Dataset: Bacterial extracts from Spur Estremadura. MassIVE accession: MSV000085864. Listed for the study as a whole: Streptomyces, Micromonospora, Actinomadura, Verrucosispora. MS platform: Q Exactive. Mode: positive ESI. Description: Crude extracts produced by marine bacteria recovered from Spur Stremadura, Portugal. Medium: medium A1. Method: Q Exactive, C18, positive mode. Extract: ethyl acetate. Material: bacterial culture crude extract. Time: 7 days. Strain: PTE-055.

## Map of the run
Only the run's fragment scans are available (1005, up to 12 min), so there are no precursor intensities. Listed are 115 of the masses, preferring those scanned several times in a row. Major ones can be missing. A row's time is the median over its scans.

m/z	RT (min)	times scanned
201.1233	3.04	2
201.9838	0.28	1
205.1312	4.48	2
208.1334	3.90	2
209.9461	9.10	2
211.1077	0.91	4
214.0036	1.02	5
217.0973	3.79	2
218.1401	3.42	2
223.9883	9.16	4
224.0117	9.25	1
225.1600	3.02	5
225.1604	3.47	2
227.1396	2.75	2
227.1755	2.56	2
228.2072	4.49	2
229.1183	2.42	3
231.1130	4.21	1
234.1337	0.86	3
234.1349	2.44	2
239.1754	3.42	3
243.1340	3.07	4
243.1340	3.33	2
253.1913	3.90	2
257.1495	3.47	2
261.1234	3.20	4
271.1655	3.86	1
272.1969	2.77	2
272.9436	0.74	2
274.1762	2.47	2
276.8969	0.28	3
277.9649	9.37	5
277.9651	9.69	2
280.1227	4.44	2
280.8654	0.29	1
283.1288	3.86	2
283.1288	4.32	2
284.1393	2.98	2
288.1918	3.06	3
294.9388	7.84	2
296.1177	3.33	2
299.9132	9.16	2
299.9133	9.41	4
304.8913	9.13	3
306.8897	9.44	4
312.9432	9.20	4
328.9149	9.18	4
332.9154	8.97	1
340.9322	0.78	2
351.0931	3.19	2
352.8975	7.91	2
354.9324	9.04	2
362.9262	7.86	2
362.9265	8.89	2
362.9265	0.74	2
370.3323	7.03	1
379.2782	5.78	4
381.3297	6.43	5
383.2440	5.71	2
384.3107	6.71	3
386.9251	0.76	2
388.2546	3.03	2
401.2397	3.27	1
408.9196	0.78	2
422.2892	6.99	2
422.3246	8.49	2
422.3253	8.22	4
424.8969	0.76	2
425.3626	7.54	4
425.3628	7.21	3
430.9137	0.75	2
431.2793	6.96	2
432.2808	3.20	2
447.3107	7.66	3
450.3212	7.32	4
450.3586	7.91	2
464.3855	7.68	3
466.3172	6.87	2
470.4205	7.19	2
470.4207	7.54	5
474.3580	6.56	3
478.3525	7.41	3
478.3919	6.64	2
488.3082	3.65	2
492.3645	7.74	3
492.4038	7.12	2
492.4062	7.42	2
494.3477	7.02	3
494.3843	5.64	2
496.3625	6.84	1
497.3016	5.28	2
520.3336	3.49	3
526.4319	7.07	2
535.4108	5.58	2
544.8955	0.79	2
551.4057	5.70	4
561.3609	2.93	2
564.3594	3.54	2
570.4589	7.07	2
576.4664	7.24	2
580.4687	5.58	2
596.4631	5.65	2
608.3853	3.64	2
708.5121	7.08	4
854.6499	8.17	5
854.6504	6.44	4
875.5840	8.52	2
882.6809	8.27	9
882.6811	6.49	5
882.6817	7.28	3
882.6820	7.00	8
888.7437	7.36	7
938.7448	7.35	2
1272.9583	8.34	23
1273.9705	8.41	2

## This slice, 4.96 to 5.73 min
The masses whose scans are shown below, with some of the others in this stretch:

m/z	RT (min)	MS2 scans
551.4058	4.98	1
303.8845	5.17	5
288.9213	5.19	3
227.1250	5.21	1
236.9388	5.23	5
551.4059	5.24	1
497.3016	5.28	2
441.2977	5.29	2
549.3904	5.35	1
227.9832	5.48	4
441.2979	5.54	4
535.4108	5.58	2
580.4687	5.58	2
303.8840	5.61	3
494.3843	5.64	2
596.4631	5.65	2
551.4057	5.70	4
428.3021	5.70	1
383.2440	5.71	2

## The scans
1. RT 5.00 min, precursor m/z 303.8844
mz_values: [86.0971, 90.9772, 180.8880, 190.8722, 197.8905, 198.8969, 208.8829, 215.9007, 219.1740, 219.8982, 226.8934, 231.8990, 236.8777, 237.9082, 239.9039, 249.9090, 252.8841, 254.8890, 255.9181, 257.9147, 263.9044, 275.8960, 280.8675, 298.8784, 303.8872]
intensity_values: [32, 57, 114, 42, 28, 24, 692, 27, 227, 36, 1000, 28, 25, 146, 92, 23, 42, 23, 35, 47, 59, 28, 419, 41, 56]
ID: Reads as inorganic or metal-containing ion.

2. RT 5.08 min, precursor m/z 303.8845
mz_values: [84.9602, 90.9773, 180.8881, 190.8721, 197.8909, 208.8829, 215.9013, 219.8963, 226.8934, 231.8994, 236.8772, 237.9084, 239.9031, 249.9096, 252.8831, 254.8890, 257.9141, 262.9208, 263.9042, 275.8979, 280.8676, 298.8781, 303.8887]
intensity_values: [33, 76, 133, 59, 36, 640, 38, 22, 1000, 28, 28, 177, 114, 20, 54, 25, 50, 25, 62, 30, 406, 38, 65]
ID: Reads as inorganic or metal-containing ion.

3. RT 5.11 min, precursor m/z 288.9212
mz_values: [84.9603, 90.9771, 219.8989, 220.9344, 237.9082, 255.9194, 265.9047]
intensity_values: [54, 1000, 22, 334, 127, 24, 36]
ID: Reads as inorganic or metal-containing ion.

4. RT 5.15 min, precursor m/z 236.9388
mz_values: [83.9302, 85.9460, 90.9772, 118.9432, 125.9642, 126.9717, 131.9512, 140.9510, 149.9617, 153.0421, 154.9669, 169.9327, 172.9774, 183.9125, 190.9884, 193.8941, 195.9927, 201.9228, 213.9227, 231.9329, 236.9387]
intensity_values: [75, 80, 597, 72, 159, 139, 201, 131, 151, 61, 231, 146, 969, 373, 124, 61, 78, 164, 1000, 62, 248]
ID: Reads as inorganic or metal-containing ion.

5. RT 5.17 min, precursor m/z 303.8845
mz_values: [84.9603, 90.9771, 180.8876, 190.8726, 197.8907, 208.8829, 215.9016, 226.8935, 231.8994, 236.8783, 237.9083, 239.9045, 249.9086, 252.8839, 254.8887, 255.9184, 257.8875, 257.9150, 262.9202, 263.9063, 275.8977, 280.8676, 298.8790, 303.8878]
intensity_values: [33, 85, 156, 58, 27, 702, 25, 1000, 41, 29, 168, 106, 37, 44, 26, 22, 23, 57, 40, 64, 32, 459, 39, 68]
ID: Reads as inorganic or metal-containing ion.

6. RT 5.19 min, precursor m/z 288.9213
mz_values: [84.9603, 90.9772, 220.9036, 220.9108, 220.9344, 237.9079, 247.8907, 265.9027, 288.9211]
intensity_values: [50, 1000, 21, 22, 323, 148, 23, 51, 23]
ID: Reads as inorganic or metal-containing ion.

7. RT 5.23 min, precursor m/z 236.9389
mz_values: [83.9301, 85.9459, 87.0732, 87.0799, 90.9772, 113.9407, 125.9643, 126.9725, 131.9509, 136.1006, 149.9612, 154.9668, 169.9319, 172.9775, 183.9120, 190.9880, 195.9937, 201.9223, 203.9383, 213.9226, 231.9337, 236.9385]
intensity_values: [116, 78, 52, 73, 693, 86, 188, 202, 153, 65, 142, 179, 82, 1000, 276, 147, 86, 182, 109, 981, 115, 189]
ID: Reads as inorganic or metal-containing ion.

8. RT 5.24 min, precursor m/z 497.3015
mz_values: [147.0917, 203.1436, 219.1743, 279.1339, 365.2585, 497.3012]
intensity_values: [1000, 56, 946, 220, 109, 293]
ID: Tentative composition C29H41N2O5+.
Assigned peaks:
  147.0917: C9H11N2+
  203.1436: C14H19O+
  219.1743: C15H23O+
  279.1339: C14H19N2O4+
  365.2585: C24H33N2O+ (C5H8O4 lost)
  497.3012: C29H41N2O5+ precursor

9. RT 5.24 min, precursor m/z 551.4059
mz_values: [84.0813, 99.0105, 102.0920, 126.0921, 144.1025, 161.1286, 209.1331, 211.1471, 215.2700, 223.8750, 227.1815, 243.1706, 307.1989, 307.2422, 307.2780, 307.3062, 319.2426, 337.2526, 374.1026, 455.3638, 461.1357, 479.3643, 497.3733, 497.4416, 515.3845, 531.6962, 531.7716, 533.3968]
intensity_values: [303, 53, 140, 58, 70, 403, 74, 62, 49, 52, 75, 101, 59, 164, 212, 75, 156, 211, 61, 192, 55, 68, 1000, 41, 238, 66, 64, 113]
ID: C31H55N2O6+; most likely C31H54N2O6 as [M+H]+. No structure assigned. Likely class: Steroids and steroid derivatives.
Assigned peaks:
  84.0813: C5H10N+
  102.0920: C5H12NO+
  126.0921: C7H12NO+
  144.1025: C7H14NO2+
  161.1286: C7H17N2O2+
  209.1331: C16H17+
  243.1706: C12H23N2O3+
  455.3638: C29H47N2O2+
  479.3643: C31H47N2O2+
  497.3733: C31H49N2O3+ (3 H2O lost)
  515.3845: C31H51N2O4+ (2 H2O lost)
  533.3968: C31H53N2O5+ (H2O lost)
Structure candidates for C31H54N2O6 [M+H]+, most likely first:
  Murecholamide, CC(=O)N(O)CCCCCNC(=O)CCC(C)C1CCC2C3C(O)CC4CC(O)CCC4(C)C3CC(O)C12C: 44%
  other: 56%

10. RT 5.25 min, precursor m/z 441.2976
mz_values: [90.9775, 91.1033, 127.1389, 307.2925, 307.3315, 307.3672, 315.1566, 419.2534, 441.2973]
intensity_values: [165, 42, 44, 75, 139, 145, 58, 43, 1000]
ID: Tentative composition C26H42NaO4+. This scan alone may not settle the call.

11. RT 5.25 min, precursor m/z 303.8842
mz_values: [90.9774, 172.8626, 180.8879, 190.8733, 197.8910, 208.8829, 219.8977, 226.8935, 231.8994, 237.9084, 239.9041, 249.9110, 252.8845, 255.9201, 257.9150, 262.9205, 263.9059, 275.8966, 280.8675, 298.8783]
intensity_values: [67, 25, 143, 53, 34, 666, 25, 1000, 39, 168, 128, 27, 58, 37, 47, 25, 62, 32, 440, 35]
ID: Reads as inorganic or metal-containing ion.

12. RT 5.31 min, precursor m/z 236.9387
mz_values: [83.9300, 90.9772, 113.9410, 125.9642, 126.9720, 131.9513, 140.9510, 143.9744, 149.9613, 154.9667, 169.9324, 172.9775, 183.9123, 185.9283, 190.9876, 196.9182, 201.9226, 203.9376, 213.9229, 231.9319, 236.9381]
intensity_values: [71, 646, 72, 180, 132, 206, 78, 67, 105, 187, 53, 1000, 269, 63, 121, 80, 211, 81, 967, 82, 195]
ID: Reads as inorganic or metal-containing ion.

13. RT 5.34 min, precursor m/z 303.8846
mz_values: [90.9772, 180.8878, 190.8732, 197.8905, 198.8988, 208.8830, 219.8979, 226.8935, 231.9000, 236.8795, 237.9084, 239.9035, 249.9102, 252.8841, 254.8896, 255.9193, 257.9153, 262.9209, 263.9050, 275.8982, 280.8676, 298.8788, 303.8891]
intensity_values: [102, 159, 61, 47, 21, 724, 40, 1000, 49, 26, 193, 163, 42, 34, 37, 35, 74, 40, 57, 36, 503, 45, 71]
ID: Reads as inorganic or metal-containing ion.

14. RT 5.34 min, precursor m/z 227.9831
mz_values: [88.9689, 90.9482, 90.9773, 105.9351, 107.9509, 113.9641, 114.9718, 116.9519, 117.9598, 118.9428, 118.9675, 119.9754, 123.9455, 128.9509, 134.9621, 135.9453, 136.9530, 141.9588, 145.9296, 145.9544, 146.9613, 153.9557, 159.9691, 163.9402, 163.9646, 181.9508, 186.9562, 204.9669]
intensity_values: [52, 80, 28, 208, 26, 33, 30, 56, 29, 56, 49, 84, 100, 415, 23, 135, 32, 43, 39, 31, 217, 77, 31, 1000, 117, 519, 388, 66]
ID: Reads as inorganic or metal-containing ion.

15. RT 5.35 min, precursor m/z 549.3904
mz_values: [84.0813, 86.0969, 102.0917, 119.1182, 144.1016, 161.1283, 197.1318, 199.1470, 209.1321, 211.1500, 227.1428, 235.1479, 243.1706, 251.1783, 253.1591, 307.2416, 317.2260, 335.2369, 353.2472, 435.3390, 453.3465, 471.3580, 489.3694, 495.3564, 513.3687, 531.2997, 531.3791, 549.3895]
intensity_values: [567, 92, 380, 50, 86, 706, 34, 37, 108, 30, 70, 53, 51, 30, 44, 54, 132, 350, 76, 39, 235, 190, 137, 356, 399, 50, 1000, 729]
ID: C31H53N2O6+; most likely C31H52N2O6 as [M+H]+. No structure assigned.
Assigned peaks:
  84.0813: C5H10N+
  86.0969: C5H12N+
  102.0917: C5H12NO+
  119.1182: C5H15N2O+
  144.1016: C7H14NO2+
  161.1283: C7H17N2O2+
  209.1321: C16H17+
  227.1428: C16H19O+
  235.1479: C18H19+
  243.1706: C12H23N2O3+
  253.1591: C18H21O+
  471.3580: C29H47N2O3+ (C2H6O3 lost)
  489.3694: C29H49N2O4+ (C2H4O2 lost)
  495.3564: C28H49NO6+•
  513.3687: C31H49N2O4+ (2 H2O lost)
  531.3791: C31H51N2O5+ (H2O lost)
  549.3895: C31H53N2O6+ precursor
Structure candidates for C31H52N2O6 [M+H]+, most likely first:
  CC(=O)N(O)CCCCCNC(=O)CCC(C)C1CCC2C3C(=O)CC4CC(O)CCC4(C)C3CC(O)C12C (in silico): 21%
  other: 79%

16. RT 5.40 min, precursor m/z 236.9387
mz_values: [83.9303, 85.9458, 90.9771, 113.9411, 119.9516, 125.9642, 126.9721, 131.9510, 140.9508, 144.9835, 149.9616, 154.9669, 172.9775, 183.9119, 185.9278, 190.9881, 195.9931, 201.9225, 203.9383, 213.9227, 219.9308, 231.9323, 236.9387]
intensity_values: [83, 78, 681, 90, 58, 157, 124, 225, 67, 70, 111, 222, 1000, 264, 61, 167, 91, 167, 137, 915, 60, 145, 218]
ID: Reads as inorganic or metal-containing ion.

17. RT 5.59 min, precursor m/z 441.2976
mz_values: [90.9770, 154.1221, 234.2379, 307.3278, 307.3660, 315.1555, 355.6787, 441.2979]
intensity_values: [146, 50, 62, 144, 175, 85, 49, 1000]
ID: Tentative composition C26H42NaO4+. This scan alone may not settle the call.

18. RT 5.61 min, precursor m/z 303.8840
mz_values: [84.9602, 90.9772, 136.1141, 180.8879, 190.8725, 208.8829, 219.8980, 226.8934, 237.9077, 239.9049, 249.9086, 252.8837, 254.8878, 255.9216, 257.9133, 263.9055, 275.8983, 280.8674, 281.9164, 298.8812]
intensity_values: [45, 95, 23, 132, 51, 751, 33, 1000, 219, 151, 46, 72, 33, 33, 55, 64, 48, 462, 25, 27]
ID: Reads as inorganic or metal-containing ion.

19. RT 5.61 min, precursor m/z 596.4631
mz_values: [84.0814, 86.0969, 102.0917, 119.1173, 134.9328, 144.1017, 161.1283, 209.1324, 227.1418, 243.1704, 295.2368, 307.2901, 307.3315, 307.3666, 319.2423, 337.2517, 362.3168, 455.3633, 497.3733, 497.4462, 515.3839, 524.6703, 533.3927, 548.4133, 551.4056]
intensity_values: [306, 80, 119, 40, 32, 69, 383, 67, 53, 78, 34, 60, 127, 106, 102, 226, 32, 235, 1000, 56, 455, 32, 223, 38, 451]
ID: C33H62N3O6+; most likely C33H58N2O6 as [M+NH4]+. No structure assigned. Likely class: Steroids and steroid derivatives.
Assigned peaks:
  84.0814: C5H10N+
  86.0969: C5H12N+
  102.0917: C5H12NO+
  144.1017: C7H14NO2+
  161.1283: C7H17N2O2+
  209.1324: C16H17+
  243.1704: C12H23N2O3+
  319.2423: C24H31+
  497.3733: C31H49N2O3+
  515.3839: C31H51N2O4+
  551.4056: C31H55N2O6+ (C2H7N lost)

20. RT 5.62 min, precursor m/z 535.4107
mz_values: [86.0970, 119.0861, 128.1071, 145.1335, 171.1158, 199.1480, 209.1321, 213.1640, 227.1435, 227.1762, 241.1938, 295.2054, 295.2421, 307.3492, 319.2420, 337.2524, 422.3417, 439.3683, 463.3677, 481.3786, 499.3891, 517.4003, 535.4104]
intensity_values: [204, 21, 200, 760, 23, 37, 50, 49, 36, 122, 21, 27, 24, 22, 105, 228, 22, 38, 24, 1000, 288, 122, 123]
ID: Level 3: related to the [M+H]+ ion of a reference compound, CC(C)CCNC(=O)CCC(C)C1CCC2C3C(O)CC4CC(O)CCC4(C)C3CC(O)C12C, with +C2H3NO (+57.0215 Da). 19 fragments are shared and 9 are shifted. So [M+H]+ of C31H54N2O5. The scaffold is a hypothesis.
Assigned peaks:
  119.0861: C9H11+
  128.1071: C7H14NO+
  145.1335: C7H17N2O+
  199.1480: C15H19+
  213.1640: C16H21+
  227.1435: C16H19O+
  227.1762: C12H23N2O2+
  481.3786: C31H49N2O2+ (3 H2O lost)
  499.3891: C31H51N2O3+ (2 H2O lost)
  517.4003: C31H53N2O4+ (H2O lost)
  535.4104: C31H55N2O5+ precursor

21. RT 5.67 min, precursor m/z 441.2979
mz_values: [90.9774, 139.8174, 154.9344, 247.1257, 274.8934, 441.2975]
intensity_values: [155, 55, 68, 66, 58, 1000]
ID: Tentative composition C26H42NaO4+. This scan alone may not settle the call.

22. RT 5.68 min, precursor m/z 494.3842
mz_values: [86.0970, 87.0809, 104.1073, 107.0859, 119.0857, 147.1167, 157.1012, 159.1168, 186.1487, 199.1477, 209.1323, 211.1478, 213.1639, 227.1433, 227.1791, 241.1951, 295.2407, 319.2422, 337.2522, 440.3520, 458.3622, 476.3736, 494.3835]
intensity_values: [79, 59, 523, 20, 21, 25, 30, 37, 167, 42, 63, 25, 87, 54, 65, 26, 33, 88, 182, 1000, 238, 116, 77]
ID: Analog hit: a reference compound | CC(CCC(=O)OCC(C)(C)N)C1CCC2C3C(O)CC4CC(O)CCC4(C)C3CC(O)C12C | [M+H]+ | delta +14.0157 | +CH2. (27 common, 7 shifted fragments) That gives C29H51NO5 ([M+H]+). Suggests one more CH2 (methylated form or homolog). The link is tentative.
Assigned peaks:
  86.0970: C5H12N+
  104.1073: C5H14NO+
  107.0859: C8H11+
  119.0857: C9H11+
  147.1167: C11H15+
  157.1012: C12H13+
  159.1168: C12H15+
  186.1487: C10H20NO2+
  199.1477: C15H19+
  209.1323: C16H17+
  211.1478: C16H19+
  213.1639: C16H21+
  227.1433: C16H19O+
  227.1791: C17H23+
  241.1951: C18H25+
  440.3520: C29H46NO2+ (3 H2O lost)
  458.3622: C29H48NO3+ (2 H2O lost)
  476.3736: C29H50NO4+ (H2O lost)
  494.3835: C29H52NO5+ precursor

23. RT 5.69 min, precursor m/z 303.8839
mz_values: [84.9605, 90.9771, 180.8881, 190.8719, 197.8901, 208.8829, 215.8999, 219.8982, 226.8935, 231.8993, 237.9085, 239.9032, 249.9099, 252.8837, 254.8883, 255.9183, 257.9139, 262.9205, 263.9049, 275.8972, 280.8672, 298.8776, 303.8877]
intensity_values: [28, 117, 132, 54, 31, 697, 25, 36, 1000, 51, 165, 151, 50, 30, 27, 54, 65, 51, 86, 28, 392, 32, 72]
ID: Reads as inorganic or metal-containing ion.

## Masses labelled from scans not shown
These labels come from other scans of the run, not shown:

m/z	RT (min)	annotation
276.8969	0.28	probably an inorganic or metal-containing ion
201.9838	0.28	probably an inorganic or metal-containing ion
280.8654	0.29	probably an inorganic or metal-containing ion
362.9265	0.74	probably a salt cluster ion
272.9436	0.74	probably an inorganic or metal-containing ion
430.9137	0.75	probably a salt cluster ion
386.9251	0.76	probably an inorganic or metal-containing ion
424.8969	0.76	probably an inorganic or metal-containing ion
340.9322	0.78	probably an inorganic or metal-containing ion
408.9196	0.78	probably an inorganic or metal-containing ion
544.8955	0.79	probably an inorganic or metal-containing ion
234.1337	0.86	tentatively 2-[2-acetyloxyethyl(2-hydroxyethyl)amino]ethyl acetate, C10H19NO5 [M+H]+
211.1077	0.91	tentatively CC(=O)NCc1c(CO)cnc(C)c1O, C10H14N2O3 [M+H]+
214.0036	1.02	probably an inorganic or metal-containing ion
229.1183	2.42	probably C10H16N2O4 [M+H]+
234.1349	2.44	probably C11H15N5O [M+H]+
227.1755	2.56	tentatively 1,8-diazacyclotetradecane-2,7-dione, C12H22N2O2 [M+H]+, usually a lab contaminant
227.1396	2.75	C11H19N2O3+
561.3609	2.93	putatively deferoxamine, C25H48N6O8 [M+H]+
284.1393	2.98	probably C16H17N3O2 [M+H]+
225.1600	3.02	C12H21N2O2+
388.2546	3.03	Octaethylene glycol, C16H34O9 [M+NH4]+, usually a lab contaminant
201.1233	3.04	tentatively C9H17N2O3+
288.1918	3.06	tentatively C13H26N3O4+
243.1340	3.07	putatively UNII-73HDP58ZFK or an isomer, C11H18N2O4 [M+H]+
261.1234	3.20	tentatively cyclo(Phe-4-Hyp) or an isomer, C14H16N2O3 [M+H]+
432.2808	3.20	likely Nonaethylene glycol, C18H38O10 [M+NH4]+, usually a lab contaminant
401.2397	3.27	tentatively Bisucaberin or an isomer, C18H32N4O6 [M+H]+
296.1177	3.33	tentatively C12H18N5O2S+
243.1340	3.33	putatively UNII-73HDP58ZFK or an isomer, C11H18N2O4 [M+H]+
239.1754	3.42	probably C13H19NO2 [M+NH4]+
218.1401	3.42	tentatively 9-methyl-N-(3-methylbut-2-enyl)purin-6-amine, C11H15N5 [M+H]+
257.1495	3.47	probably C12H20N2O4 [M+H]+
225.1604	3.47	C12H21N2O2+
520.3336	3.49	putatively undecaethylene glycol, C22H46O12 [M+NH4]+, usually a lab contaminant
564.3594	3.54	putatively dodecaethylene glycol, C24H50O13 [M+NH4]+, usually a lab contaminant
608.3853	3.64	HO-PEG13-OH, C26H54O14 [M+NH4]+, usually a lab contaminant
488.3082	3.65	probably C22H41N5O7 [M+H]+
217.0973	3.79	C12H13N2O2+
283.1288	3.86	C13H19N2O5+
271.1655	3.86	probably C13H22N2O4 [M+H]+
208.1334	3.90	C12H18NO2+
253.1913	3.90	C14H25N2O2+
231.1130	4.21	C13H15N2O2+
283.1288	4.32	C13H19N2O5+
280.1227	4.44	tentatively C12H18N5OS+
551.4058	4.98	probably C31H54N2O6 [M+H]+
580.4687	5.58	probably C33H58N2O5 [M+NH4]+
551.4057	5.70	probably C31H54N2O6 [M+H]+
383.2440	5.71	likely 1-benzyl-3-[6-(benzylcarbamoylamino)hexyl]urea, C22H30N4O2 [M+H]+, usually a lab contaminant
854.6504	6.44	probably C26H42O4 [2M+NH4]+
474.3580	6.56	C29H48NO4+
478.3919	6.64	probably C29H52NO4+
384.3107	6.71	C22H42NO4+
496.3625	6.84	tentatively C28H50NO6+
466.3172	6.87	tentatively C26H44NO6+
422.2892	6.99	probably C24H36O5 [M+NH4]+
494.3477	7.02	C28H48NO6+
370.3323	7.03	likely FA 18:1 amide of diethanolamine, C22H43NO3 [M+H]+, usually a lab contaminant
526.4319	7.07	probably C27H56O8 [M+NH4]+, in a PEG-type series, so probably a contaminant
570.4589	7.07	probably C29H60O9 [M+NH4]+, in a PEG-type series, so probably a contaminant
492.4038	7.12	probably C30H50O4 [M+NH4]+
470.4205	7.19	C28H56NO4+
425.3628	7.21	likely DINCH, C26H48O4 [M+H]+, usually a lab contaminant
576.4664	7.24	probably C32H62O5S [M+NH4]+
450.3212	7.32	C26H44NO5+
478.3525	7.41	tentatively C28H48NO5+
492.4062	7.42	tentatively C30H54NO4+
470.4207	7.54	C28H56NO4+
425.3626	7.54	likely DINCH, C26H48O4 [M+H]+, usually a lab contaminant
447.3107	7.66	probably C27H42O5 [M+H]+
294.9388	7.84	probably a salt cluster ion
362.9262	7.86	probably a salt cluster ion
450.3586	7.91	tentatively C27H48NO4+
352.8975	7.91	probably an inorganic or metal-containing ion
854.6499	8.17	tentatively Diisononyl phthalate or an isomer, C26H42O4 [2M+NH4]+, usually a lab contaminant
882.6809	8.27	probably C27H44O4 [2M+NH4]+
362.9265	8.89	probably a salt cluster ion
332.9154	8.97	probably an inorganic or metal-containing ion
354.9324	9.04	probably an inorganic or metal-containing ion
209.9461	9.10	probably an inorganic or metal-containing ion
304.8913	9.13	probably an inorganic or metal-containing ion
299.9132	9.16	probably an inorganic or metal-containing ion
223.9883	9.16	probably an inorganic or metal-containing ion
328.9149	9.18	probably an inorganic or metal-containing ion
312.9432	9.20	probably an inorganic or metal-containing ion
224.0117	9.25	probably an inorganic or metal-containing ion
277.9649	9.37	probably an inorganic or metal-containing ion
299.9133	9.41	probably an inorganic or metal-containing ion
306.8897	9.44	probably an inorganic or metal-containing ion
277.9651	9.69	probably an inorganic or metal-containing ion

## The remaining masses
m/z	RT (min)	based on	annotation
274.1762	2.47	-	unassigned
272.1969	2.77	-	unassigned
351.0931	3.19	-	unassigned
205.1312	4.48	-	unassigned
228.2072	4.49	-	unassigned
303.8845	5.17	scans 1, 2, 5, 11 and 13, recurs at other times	probably an inorganic or metal-containing ion (perhaps background, or a peak's tail)
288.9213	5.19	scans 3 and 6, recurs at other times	probably an inorganic or metal-containing ion (perhaps background, or a peak's tail)
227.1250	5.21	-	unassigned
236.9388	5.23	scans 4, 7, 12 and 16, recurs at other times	probably an inorganic or metal-containing ion (perhaps background, or a peak's tail)
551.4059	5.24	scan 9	probably C31H54N2O6 [M+H]+
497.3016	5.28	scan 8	tentatively C29H41N2O5+
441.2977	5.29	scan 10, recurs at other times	tentatively C26H42NaO4+ (perhaps background, or a peak's tail)
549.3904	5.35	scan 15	probably C31H52N2O6 [M+H]+
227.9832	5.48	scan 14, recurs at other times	probably an inorganic or metal-containing ion (perhaps background, or a peak's tail)
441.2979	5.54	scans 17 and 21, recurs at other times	tentatively C26H42NaO4+ (perhaps background, or a peak's tail)
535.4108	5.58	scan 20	probably C31H54N2O5 [M+H]+
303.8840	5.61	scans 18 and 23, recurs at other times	probably an inorganic or metal-containing ion (perhaps background, or a peak's tail)
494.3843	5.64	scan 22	probably C29H51NO5 [M+H]+
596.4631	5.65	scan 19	probably C33H58N2O6 [M+NH4]+
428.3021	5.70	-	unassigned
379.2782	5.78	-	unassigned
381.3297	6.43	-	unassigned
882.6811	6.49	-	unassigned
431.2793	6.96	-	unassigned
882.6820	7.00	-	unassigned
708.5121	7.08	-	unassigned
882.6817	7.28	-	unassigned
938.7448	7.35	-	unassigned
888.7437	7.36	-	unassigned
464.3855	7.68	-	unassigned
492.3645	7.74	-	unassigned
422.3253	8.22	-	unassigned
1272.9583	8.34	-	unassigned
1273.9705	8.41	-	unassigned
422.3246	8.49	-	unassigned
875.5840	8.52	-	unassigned